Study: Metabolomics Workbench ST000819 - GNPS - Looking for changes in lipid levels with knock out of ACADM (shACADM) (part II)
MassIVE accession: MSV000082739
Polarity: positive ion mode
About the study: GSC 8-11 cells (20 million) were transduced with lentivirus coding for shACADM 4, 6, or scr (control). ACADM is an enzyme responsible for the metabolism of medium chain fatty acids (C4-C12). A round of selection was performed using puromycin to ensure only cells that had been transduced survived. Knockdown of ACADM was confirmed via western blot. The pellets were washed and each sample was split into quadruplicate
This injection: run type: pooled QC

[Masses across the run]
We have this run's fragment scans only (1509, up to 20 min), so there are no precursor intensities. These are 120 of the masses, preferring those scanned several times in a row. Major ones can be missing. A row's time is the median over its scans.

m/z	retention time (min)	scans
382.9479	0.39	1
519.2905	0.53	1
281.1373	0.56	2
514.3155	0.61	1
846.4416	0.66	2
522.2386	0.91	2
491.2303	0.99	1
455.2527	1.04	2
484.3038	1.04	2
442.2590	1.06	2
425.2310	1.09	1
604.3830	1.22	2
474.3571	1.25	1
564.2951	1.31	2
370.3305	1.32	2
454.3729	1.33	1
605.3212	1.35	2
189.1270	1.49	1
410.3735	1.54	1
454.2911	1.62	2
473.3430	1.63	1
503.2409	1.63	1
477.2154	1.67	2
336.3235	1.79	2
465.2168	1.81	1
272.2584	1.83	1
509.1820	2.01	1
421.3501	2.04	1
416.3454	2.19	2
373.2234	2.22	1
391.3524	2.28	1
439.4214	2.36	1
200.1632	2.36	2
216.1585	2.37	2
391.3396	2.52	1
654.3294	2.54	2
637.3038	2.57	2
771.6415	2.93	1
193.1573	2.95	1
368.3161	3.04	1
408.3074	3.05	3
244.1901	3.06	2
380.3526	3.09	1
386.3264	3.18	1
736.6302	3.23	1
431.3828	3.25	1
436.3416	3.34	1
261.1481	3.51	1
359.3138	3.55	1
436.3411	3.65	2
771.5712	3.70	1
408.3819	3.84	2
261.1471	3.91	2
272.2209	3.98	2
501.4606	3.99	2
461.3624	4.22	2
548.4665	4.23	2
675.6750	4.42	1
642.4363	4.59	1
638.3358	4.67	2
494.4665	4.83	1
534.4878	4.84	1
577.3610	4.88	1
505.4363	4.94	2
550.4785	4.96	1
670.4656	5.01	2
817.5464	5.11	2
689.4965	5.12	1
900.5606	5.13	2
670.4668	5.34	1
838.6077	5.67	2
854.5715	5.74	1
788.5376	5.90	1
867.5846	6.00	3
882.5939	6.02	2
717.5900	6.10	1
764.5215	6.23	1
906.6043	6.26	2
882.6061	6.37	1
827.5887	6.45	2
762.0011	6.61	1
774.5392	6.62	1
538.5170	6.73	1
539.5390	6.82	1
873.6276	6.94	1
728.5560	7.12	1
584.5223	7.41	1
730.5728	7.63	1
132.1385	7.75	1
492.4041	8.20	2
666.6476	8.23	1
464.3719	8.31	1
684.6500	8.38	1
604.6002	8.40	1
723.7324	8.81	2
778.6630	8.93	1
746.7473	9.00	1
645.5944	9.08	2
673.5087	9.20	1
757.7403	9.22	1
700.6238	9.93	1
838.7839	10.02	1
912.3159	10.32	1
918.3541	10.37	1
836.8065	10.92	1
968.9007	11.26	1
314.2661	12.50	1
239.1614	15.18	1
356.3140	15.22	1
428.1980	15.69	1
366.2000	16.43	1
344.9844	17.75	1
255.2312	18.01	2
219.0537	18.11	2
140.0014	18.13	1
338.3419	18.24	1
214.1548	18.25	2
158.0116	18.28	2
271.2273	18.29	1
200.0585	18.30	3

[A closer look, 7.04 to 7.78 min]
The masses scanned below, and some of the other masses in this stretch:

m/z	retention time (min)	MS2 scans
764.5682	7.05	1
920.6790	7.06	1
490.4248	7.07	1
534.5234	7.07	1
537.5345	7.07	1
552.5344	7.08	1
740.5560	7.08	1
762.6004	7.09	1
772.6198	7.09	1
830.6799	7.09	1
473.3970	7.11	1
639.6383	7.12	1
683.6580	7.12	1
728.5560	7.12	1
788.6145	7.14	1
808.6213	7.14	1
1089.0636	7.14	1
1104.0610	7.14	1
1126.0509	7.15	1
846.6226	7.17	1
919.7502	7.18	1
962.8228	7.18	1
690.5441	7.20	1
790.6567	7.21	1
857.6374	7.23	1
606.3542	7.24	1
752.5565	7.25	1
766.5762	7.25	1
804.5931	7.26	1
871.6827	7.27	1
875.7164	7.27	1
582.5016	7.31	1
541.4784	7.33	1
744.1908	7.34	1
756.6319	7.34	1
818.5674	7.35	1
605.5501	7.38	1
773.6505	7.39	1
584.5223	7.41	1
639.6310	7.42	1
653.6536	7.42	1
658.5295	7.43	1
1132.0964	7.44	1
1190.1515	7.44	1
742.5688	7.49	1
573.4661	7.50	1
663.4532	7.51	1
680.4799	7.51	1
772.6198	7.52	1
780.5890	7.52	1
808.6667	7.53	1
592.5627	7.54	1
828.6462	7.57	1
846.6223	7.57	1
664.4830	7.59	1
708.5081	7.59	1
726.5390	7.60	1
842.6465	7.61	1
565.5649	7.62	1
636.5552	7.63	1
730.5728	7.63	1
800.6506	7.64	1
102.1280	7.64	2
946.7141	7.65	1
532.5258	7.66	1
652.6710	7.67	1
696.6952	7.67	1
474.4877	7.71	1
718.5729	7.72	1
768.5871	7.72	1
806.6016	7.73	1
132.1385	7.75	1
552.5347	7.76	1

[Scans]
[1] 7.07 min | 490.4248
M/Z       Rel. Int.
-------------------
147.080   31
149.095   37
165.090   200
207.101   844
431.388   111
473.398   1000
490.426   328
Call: Likely alpha-TOCHOPHERYL ACETATE, CC(=O)Oc1c(C)c(C)c2c(c1C)CCC(C)(CCCC(C)CCCC(C)CCCC(C)C)O2 or a close isomer (C31H52O3, [M+NH4]+). (p = 0.77). Likely class: Prenol lipids.
Peaks:
  490.426 precursor
  473.398 C31H53O3+ (NH3 lost)
  431.388 C29H51O2+ (C2H5NO lost)
  207.101 C12H15O3+
  165.090 C10H13O2+

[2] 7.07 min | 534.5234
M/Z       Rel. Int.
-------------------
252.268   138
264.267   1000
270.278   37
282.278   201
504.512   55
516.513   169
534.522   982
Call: Ion formula C35H68NO2+; adduct and structure open. (p = 1.00).
Peaks:
  534.522 precursor
  516.513 C35H66NO+ (H2O lost)
  504.512 C34H66NO+ (CH2O lost)
  282.278 C18H36NO+
  264.267 C18H34N+
  252.268 C17H34N+

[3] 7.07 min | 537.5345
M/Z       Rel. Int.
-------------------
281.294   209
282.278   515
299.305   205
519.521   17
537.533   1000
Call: Likely N-[2-(hexadecanoylamino)ethyl]hexadecanamide, CCCCCCCCCCCCCCCC(=O)NCCNC(=O)CCCCCCCCCCCCCCC or a close isomer (C34H68N2O2, [M+H]+). (p = 0.73).
Peaks:
  537.533 precursor
  299.305 C18H39N2O+
  282.278 C18H36NO+
  281.294 C18H37N2+

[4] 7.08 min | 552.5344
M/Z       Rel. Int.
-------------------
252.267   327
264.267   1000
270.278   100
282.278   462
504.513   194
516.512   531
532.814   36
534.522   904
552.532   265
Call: Cer 18:1;O2/17:0, C35H69NO3, [M+H]+; ceramide by its class-specific fragments.
Peaks:
  552.532 precursor
  534.522 C35H68NO2+ (H2O lost)
  516.512 C35H66NO+ (2 H2O lost)
  504.513 C34H66NO+ (CH4O2 lost)
  282.278 C18H36NO+
  270.278 C17H36NO+
  264.267 C18H34N+
  252.267 C17H34N+

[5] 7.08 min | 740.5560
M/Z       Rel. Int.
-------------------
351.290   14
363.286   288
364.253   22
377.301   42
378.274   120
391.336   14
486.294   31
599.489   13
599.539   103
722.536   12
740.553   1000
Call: Ion formula probably C42H79NO7P+.
Peaks:
  740.553 precursor
  599.539 C40H71O3+ (C2H8NO4P lost)
  486.294 C25H45NO6P+
  378.274 C19H41NO4P+
  377.301 C24H41O3+
  363.286 C23H39O3+
  351.290 C22H39O3+

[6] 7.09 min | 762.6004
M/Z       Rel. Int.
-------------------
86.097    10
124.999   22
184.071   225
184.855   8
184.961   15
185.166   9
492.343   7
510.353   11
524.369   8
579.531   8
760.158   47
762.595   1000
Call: Lipid: PC 34:0 (C42H84NO8P, [M+H]+). Sum composition; the individual chains are not resolved.
Peaks:
  762.595 precursor
  510.353 C25H53NO7P+
  124.999 C2H6O4P+
  86.097 C5H12N+

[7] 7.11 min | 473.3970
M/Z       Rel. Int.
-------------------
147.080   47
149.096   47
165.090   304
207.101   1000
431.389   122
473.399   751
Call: Elutes with scan 1, and the two masses fit one molecule, C31H52O3, as [M+NH4]+ there and [M+H]+ here. Putatively alpha-TOCHOPHERYL ACETATE (C31H52O3, [M+H]+): CC(=O)Oc1c(C)c(C)c2c(c1C)CCC(C)(CCCC(C)CCCC(C)CCCC(C)C)O2 Chain isomers are possible.
Peaks:
  473.399 precursor
  431.389 C29H51O2+ (C2H2O lost)
  207.101 C12H15O3+
  165.090 C10H13O2+
  149.096 C10H13O+
  147.080 C10H11O+

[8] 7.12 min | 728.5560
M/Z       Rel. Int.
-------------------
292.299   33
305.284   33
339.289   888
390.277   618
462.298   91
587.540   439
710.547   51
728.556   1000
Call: A weak lead: PE O-36:3, C41H78NO7P, [M+H]+. (p = 0.55).
Peaks:
  728.556 precursor
  710.547 C41H77NO6P+ (H2O lost)
  587.540 C39H71O3+ (C2H8NO4P lost)
  462.298 C23H45NO6P+
  339.289 C21H39O3+

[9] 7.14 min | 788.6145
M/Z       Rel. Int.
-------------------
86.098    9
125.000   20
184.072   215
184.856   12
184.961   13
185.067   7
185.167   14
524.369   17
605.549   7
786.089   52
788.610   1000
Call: Lipid: PC 36:1 (C44H86NO8P, [M+H]+).
Peaks:
  788.610 precursor
  524.369 C26H55NO7P+
  184.072 C5H15NO4P+
  125.000 C2H6O4P+

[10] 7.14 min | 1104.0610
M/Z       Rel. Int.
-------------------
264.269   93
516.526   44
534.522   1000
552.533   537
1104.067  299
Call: Appears at about the same time as scan 4, and the two masses fit one molecule, C35H69NO3, as [M+H]+ there and [2M+H]+ here. So this ion is probably C70H139N2O6+.

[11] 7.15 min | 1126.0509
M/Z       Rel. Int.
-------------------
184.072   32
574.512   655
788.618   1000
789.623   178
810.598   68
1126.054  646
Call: Appears at about the same time as scan 4, and together they fit one molecule, C35H69NO3, as [M+H]+ there and [2M+Na]+ here. The ion is then C70H138N2NaO6+.

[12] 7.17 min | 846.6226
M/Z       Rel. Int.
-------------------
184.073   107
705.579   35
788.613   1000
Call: Probably PS 40:1, C46H88NO10P, as [M+H]+. (p = 0.80).
Peaks:
  788.613 C44H87NO8P+ (C2H2O2 lost)
  184.073 C5H15NO4P+

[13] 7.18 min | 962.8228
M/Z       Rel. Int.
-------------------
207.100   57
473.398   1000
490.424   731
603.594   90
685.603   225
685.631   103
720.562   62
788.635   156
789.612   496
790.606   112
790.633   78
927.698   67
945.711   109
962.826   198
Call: Likely alpha-TOCHOPHERYL ACETATE, CC(=O)Oc1c(C)c(C)c2c(c1C)CCC(C)(CCCC(C)CCCC(C)CCCC(C)C)O2 or a close isomer (C31H52O3, [2M+NH4]+). This ion alone may not settle the call. (p = 0.70).
Peaks:
  962.826 precursor
  790.633 C51H84NO5+ (C11H24O lost)
  490.424 C31H56NO3+
  473.398 C31H53O3+
  207.100 C12H15O3+

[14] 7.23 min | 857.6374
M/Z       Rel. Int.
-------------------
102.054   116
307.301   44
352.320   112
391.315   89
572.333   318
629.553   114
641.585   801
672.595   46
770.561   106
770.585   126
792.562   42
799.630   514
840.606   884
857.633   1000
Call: Precursor loses NH3 to 840.606. By mass alone: 102.054 C4H8NO2+.

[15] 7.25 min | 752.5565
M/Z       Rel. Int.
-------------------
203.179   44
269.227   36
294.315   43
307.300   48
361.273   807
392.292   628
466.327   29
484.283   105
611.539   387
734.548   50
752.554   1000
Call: Lipid PE O-38:5 (C43H78NO7P, [M+H]+); chains and positions are not fixed. (p = 0.99).
Peaks:
  752.554 precursor
  734.548 C43H77NO6P+ (H2O lost)
  611.539 C41H71O3+ (C2H8NO4P lost)
  484.283 C25H43NO6P+
  361.273 C23H37O3+
  307.300 C21H39O+
  294.315 C20H40N+
  269.227 C20H29+
  203.179 C15H23+

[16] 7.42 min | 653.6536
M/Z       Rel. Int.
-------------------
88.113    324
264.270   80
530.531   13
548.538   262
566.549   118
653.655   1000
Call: By mass alone: 88.113 C5H14N+. Tentative formulas, best first: C41H85N2O3+, score 0.43.

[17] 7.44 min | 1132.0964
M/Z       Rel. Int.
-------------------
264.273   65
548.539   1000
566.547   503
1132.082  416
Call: Ion formula probably C72H143N2O6+. Some main peaks are unassigned, so the spectrum may be mixed.

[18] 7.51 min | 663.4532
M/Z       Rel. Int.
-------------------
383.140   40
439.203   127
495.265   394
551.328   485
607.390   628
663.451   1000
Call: Neutral formula C42H63O4P ([M+H]+); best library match Tris(2,4-di-tert-butylphenyl)phosphate, SMILES CC(C)(C)c1ccc(OP(=O)(Oc2ccc(C(C)(C)C)cc2C(C)(C)C)Oc2ccc(C(C)(C)C)cc2C(C)(C)C)c(C(C)(C)C)c1. A positional isomer or stereoisomer could give the same spectrum.
Peaks:
  663.451 precursor
  607.390 C38H56O4P+ (C4H8 lost)
  551.328 C34H48O4P+ (C8H16 lost)
  495.265 C30H40O4P+ (C12H24 lost)
  439.203 C26H32O4P+
  383.140 C22H24O4P+

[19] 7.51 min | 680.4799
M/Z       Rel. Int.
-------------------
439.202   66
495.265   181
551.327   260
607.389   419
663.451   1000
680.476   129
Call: Elutes with scan 18, and together they fit one molecule, C42H63O4P, as [M+H]+ there and [M+NH4]+ here. [M+NH4]+ of C42H63O4P; best candidate, uncertain: Tris(2,4-di-tert-butylphenyl)phosphate, CC(C)(C)c1ccc(OP(=O)(Oc2ccc(C(C)(C)C)cc2C(C)(C)C)Oc2ccc(C(C)(C)C)cc2C(C)(C)C)c(C(C)(C)C)c1. (p = 0.54).
Structure candidates for C42H63O4P [M+NH4]+, most likely first:
  0.54 Tris(2,4-di-tert-butylphenyl)phosphate, CC(C)(C)c1ccc(OP(=O)(Oc2ccc(C(C)(C)C)cc2C(C)(C)C)Oc2ccc(C(C)(C)C)cc2C(C)(C)C)c(C(C)(C)C)c1
  0.04 tris(3,5-ditert-butylphenyl) phosphate, CC(C)(C)c1cc(OP(=O)(Oc2cc(C(C)(C)C)cc(C(C)(C)C)c2)Oc2cc(C(C)(C)C)cc(C(C)(C)C)c2)cc(C(C)(C)C)c1
  0.42 none of these
Peaks:
  680.476 precursor
  663.451 C42H64O4P+ (NH3 lost)
  607.389 C38H56O4P+ (C4H11N lost)
  551.327 C34H48O4P+ (C8H19N lost)
  495.265 C30H40O4P+ (C12H27N lost)
  439.202 C26H32O4P+

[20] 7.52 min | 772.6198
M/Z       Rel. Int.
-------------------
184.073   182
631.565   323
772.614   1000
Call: A weak lead: PC O-36:2, C44H86NO7P, [M+H]+. (p = 0.53).
Peaks:
  772.614 precursor
  631.565 C41H75O4+
  184.073 C5H15NO4P+

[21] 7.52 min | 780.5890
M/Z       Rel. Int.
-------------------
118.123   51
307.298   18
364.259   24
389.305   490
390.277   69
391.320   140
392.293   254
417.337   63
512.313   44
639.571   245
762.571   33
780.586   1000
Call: A weak lead: PE O-40:5, C45H82NO7P, [M+H]+. (p = 0.51).
Peaks:
  780.586 precursor
  639.571 C43H75O3+ (C2H8NO4P lost)
  512.313 C27H47NO6P+
  417.337 C27H45O3+
  391.320 C25H43O3+
  389.305 C25H41O3+
  364.259 C18H39NO4P+
  118.123 C6H16NO+

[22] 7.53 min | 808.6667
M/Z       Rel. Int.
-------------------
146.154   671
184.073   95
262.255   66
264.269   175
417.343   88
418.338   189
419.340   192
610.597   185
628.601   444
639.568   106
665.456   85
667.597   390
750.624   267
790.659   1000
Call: Likely formula C48H89NO8 ([M+H]+, ion C48H90NO8+). (p = 0.82).
Peaks:
  790.659 C48H88NO7+ (H2O lost)
  750.624 C45H84NO7+ (C3H6O lost)
  667.597 C45H79O3+
  628.601 C42H78NO2+ (C6H12O6 lost)
  264.269 C18H34N+
  146.154 C8H20NO+

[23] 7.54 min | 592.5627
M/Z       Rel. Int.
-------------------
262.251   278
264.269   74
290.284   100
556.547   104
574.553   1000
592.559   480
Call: A weak lead: Cer 38:2;O2, C38H73NO3, [M+H]+. (p = 0.59).
Peaks:
  592.559 precursor
  574.553 C38H72NO2+ (H2O lost)
  556.547 C38H70NO+ (2 H2O lost)
  290.284 C20H36N+
  264.269 C18H34N+
  262.251 C18H32N+

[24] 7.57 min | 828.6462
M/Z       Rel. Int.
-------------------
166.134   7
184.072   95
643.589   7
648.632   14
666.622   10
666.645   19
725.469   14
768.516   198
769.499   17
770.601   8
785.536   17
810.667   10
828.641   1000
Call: Ion formula probably C47H91NO8P+.

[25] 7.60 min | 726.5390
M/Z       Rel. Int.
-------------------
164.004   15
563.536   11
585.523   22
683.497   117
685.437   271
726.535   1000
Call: Ion formula probably C39H78NNaO7P+.

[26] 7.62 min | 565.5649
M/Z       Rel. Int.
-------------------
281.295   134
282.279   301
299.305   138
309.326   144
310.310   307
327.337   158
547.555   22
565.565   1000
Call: Likely N-[2-(hexadecanoylamino)ethyl]octadecanamide, CCCCCCCCCCCCCCCCCC(=O)NCCNC(=O)CCCCCCCCCCCCCCC or a close isomer (C36H72N2O2, [M+H]+). (p = 0.73).
Peaks:
  565.565 precursor
  547.555 C36H71N2O+ (H2O lost)
  327.337 C20H43N2O+
  310.310 C20H40NO+
  309.326 C20H41N2+
  299.305 C18H39N2O+
  282.279 C18H36NO+
  281.295 C18H37N2+

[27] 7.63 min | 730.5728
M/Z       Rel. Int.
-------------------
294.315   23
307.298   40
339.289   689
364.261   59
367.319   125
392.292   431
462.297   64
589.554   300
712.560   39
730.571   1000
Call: A weak lead: PE O-36:2, C41H80NO7P, [M+H]+. (p = 0.54).
Peaks:
  730.571 precursor
  712.560 C41H79NO6P+ (H2O lost)
  589.554 C39H73O3+ (C2H8NO4P lost)
  462.297 C23H45NO6P+
  367.319 C23H43O3+
  339.289 C21H39O3+
  307.298 C21H39O+

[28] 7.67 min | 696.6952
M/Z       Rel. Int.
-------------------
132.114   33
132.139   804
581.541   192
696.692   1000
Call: By mass alone: 132.139 C7H18NO+. Tentative formulas, best first: C48H90NO+, score 0.18.

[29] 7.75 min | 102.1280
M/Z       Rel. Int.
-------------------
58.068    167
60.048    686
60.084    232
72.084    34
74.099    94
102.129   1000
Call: Ion formula probably C6H16N+. Some main peaks are unassigned, so the spectrum may be mixed.

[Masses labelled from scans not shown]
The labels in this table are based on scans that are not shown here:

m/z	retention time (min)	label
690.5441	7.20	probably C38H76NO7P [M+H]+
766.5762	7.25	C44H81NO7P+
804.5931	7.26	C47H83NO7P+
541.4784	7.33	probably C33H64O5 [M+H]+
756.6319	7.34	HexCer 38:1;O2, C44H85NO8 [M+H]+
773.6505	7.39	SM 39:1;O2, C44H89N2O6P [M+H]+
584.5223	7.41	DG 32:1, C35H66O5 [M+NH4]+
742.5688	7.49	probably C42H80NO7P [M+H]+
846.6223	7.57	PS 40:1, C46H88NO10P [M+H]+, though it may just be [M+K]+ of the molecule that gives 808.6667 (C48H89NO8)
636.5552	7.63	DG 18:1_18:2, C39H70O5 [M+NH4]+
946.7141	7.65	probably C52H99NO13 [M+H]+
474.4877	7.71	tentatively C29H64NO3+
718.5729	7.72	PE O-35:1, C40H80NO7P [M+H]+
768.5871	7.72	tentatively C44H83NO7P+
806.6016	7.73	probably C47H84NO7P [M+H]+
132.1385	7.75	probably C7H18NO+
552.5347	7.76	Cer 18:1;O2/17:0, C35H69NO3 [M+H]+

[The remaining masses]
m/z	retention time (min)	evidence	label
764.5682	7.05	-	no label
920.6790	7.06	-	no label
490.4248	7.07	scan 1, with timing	probably [M+NH4]+ of the molecule that gives 473.3970 (putatively alpha-TOCHOPHERYL ACETATE or an isomer)
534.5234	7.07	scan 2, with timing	probably [M+H-H2O]+ of the molecule that gives 552.5344 (Cer 18:1;O2/17:0)
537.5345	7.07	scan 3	likely N-[2-(hexadecanoylamino)ethyl]hexadecanamide or an isomer, C34H68N2O2 [M+H]+, usually a lab contaminant
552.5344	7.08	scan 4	Cer 18:1;O2/17:0, C35H69NO3 [M+H]+
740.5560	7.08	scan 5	tentatively C42H79NO7P+
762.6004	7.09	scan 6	PC 34:0, C42H84NO8P [M+H]+
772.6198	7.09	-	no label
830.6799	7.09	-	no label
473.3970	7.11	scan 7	putatively alpha-TOCHOPHERYL ACETATE or an isomer, C31H52O3 [M+H]+
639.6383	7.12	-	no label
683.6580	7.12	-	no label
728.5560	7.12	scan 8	tentatively PE O-36:3, C41H78NO7P [M+H]+
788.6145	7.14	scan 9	PC 36:1, C44H86NO8P [M+H]+
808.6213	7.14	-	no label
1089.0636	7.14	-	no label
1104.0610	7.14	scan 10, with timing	probably [2M+H]+ of the molecule that gives 552.5344 (Cer 18:1;O2/17:0)
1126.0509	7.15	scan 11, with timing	probably [2M+Na]+ of the molecule that gives 552.5344 (Cer 18:1;O2/17:0)
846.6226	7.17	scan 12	likely PS 40:1, C46H88NO10P [M+H]+
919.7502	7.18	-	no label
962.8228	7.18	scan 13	likely alpha-TOCHOPHERYL ACETATE or an isomer, C31H52O3 [2M+NH4]+
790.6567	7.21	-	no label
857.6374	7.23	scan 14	no label
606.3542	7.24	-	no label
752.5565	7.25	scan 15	PE O-38:5, C43H78NO7P [M+H]+
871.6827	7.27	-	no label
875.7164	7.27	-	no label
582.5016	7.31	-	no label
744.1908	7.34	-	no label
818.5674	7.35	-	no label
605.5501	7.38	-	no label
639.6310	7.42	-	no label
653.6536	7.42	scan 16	no label
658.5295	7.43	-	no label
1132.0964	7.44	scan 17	tentatively C72H143N2O6+ (the spectrum may be mixed)
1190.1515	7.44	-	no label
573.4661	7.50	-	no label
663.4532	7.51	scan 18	putatively Tris(2,4-di-tert-butylphenyl)phosphate, C42H63O4P [M+H]+, usually a lab contaminant
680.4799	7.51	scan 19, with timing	probably [M+NH4]+ of the molecule that gives 663.4532 (putatively Tris(2,4-di-tert-butylphenyl)phosphate), usually a lab contaminant
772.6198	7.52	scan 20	tentatively PC O-36:2, C44H86NO7P [M+H]+
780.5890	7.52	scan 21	tentatively PE O-40:5, C45H82NO7P [M+H]+
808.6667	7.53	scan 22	probably C48H89NO8 [M+H]+
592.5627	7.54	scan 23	tentatively Cer 38:2;O2, C38H73NO3 [M+H]+
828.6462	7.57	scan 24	tentatively C47H91NO8P+
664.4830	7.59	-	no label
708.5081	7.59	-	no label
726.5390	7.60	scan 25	tentatively C39H78NNaO7P+
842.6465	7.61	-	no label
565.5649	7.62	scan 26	likely N-[2-(hexadecanoylamino)ethyl]octadecanamide or an isomer, C36H72N2O2 [M+H]+, usually a lab contaminant
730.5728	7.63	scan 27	tentatively PE O-36:2, C41H80NO7P [M+H]+
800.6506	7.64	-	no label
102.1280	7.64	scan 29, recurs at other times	tentatively C6H16N+ (the spectrum may be mixed) (perhaps background, or a peak's tail)
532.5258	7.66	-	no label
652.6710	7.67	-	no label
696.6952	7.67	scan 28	no label

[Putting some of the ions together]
- At 7.08 min, 4 masses probably come from one molecule, Cer 18:1;O2/17:0 (C35H69NO3): 552.5344 [M+H]+, 534.5234 [M+H-H2O]+, 1104.0610 [2M+H]+ and 1126.0509 [2M+Na]+.
- At 7.11 min, 2 masses probably come from one molecule, putatively alpha-TOCHOPHERYL ACETATE or an isomer (C31H52O3): 473.3970 [M+H]+ and 490.4248 [M+NH4]+.
- At 7.51 min, 2 masses probably come from one molecule, putatively Tris(2,4-di-tert-butylphenyl)phosphate (C42H63O4P), usually a lab contaminant: 663.4532 [M+H]+ and 680.4799 [M+NH4]+.